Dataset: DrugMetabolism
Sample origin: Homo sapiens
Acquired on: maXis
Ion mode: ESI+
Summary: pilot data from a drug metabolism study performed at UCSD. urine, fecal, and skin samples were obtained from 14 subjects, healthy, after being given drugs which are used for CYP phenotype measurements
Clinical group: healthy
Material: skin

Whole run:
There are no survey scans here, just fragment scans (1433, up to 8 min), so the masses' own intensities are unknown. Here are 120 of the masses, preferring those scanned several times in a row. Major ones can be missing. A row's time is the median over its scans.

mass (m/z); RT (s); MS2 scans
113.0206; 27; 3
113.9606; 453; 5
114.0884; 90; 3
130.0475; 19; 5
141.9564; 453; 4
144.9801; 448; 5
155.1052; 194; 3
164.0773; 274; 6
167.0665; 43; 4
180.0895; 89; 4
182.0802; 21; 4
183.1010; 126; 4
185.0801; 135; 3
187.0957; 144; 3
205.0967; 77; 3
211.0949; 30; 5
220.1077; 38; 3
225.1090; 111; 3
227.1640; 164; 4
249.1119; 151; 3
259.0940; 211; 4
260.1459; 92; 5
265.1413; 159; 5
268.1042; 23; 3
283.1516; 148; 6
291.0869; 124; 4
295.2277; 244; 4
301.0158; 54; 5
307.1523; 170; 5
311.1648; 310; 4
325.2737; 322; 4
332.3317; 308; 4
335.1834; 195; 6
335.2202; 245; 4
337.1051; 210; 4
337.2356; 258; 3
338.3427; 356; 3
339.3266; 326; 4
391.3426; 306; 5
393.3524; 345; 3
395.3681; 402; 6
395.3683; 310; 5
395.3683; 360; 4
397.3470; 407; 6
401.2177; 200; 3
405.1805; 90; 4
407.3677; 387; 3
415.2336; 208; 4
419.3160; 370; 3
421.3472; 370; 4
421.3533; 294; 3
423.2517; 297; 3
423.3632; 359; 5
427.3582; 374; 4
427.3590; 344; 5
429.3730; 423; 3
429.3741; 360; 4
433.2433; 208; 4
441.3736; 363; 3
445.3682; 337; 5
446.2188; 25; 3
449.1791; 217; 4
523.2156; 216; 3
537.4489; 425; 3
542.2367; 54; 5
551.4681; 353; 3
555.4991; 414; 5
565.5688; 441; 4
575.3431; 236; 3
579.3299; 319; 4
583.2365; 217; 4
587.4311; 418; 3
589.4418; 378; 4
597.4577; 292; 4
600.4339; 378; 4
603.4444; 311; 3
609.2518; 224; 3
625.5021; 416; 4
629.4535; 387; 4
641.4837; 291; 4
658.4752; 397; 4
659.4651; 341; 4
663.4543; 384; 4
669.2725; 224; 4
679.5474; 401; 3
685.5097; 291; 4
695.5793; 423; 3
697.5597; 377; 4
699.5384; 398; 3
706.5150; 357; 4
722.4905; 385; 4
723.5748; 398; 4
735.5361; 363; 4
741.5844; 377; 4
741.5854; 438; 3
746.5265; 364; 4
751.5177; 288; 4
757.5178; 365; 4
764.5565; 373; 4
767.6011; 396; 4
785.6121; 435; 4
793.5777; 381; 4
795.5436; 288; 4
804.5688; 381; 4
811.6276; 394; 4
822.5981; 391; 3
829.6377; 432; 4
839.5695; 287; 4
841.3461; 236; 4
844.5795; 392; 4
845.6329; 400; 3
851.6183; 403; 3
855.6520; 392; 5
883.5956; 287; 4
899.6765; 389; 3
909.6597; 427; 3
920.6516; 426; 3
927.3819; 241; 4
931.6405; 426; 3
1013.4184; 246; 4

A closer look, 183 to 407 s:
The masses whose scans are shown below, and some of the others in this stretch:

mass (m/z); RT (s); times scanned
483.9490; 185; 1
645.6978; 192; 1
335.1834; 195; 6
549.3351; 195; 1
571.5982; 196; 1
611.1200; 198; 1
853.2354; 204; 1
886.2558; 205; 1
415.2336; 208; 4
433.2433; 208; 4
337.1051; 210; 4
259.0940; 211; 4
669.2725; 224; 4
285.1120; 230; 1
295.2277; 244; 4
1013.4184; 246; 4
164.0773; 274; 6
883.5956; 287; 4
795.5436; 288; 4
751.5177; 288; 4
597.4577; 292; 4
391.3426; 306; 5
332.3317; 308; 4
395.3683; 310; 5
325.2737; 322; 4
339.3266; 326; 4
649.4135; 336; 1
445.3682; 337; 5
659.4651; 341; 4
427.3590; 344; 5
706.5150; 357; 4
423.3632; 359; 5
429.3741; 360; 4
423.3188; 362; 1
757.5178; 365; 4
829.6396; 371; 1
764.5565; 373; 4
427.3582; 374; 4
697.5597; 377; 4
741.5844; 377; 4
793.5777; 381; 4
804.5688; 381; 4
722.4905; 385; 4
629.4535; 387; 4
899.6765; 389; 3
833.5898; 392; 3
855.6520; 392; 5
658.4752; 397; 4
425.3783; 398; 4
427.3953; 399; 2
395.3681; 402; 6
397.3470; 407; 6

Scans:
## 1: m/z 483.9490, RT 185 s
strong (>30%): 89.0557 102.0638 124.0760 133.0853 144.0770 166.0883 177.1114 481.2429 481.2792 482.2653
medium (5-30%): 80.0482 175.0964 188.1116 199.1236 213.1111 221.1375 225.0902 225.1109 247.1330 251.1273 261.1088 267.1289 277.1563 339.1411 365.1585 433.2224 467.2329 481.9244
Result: Fragments with one fitting formula: 124.0760 C7H10NO+.

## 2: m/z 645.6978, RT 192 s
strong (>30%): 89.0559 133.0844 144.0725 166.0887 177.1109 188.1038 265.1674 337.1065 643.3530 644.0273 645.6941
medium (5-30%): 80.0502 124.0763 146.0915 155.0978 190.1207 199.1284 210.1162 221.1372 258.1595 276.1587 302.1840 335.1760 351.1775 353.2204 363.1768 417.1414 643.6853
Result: Fragments with one fitting formula: 124.0763 C7H10NO+, 80.0502 C5H6N+.

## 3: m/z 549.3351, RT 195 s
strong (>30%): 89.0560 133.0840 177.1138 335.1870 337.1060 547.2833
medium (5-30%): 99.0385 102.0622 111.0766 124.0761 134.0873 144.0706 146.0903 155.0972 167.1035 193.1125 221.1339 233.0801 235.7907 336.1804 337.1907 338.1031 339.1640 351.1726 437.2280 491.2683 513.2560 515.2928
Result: Fragments with one fitting formula: 124.0761 C7H10NO+.

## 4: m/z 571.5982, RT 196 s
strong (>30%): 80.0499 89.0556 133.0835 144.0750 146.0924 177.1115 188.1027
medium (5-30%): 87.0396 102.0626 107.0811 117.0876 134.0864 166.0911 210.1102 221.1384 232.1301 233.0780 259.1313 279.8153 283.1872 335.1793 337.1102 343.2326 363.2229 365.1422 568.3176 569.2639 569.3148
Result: Fragments with one fitting formula: 144.0750 C5H10N3O2+, 80.0499 C5H6N+.

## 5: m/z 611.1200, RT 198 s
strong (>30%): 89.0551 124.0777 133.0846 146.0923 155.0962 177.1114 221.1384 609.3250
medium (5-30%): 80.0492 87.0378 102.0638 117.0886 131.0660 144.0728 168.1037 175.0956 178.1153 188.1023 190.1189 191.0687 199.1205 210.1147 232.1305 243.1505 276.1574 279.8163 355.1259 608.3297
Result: Fragments with one fitting formula: 80.0492 C5H6N+.

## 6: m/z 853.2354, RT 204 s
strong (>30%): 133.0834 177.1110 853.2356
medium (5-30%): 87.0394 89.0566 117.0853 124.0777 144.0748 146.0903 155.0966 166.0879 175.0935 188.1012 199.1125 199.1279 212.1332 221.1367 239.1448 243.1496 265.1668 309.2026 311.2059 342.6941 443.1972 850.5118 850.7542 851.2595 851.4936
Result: Fragments with one fitting formula: 146.0903 C5H12N3O2+, 144.0748 C5H10N3O2+.

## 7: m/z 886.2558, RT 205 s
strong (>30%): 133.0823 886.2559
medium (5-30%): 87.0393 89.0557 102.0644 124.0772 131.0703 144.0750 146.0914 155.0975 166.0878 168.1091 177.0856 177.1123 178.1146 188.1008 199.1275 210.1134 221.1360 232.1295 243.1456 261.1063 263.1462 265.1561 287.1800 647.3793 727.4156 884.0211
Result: Fragments with one fitting formula: 144.0750 C5H10N3O2+, 102.0644 C3H8N3O+.

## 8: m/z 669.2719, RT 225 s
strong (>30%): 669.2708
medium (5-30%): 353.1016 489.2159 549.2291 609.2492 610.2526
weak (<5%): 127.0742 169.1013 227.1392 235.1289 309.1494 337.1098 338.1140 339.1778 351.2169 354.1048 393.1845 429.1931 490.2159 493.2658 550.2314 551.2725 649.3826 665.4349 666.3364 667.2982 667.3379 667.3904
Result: Mass differences fit C2H4O2 to 609.2492. Fragments with one fitting formula: 169.1013 C13H13+.

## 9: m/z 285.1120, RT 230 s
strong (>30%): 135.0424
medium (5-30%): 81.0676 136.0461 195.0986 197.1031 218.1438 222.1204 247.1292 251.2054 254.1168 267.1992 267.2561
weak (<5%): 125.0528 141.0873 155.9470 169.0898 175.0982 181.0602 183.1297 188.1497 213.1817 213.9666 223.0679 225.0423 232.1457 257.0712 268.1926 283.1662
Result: Best ion formula, uncertain: C17H17O4+.
Peak formulas, by exact mass:
- 135.0424: C8H7O2+

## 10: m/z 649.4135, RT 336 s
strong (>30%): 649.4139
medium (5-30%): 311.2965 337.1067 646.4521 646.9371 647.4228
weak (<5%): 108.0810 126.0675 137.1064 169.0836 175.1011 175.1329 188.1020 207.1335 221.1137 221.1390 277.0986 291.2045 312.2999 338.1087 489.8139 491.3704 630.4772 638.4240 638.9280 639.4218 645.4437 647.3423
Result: Fragments with one fitting formula: 137.1064 C8H13N2+, 108.0810 C7H10N+.

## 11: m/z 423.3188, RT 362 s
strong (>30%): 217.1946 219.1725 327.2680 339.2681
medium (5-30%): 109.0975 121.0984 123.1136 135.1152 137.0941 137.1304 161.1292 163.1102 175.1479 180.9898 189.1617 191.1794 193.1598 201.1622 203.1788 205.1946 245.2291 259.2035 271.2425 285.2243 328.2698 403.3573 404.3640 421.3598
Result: Unknown.

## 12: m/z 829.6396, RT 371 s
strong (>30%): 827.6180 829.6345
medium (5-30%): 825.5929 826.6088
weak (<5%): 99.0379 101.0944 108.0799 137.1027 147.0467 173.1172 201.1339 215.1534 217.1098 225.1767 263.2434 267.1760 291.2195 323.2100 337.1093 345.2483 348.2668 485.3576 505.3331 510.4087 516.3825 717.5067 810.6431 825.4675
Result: Best ion formula, uncertain: C46H90N2O8P+. Another ion of the same compound would help confirm this.

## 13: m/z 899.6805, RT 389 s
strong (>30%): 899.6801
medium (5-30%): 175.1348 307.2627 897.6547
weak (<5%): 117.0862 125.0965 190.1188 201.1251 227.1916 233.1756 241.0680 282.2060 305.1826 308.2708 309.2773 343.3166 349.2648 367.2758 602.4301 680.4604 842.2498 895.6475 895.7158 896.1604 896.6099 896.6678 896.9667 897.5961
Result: Fragments with one fitting formula: 125.0965 C8H13O+.

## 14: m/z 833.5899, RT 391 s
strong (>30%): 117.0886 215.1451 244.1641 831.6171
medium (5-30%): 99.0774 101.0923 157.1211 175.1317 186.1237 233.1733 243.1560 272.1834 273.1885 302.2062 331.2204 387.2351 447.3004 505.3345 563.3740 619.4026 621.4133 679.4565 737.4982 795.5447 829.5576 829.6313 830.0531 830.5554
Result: Best ion formula, uncertain: C48H83NO8P+. The selected precursor is its M+1 isotope peak.

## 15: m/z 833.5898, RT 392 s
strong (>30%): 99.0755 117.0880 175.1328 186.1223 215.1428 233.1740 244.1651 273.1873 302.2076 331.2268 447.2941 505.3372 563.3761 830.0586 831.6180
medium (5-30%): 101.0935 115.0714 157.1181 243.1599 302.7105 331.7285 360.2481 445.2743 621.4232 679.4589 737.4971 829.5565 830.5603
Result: Best ion formula, uncertain: C48H83NO8P+. The selected precursor is its M+1 isotope peak.

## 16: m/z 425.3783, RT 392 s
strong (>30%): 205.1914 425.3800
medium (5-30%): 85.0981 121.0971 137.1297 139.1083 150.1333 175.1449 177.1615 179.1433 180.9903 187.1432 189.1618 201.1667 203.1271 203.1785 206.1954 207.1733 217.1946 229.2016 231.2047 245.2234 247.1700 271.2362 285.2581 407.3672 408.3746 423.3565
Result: Mass differences fit H2O to 407.3672.

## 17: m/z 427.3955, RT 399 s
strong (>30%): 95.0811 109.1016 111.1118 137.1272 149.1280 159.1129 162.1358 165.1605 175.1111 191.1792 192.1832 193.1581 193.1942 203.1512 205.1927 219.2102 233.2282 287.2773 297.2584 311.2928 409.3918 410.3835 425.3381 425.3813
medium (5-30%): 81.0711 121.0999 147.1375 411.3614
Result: Composition C30H51O+; not identified further. This scan alone may not settle the call.

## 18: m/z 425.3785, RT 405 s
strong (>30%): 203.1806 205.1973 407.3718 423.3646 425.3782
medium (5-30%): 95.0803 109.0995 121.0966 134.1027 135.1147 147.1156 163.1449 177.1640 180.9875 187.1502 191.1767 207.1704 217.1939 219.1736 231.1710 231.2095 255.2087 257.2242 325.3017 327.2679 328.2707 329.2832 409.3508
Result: Composition C30H49O+; not identified further.

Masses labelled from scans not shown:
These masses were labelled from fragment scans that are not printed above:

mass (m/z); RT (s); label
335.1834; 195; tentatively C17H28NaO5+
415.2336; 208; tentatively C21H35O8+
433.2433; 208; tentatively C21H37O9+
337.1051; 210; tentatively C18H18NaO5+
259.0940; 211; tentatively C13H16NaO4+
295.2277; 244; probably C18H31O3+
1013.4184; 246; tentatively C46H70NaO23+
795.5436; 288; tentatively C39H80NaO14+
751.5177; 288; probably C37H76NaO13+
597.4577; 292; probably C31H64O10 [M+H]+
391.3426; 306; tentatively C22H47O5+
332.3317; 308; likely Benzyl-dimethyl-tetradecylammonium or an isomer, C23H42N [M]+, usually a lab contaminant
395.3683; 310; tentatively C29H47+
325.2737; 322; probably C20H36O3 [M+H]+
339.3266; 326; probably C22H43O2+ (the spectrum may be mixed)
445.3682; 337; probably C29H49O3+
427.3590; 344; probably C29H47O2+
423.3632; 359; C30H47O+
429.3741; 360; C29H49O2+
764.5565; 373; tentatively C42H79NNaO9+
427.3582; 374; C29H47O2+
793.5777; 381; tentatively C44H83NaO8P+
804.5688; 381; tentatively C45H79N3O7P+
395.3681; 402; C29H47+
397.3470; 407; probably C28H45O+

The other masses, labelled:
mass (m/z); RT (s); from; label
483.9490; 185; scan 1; unknown
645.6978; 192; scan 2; unknown
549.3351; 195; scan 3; unknown
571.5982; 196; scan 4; unknown
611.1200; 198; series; probably a PEG-type polymer or detergent, in a series 44.026 Da apart in neutral mass
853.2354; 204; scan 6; unknown
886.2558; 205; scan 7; unknown
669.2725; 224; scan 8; unknown
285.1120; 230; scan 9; tentatively C17H17O4+
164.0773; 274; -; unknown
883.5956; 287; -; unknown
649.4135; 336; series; probably a PEG-type polymer or detergent, in a series 44.026 Da apart in neutral mass
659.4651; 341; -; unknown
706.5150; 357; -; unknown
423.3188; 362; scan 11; unknown
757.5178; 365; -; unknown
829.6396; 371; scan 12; tentatively C46H90N2O8P+
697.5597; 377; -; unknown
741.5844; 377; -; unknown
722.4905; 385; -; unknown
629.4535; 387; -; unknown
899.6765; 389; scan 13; unknown
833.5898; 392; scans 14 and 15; perhaps an isotope peak of C48H83NO8P+
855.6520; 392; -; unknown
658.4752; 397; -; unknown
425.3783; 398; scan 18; probably C30H49O+
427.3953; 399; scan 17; probably C30H51O+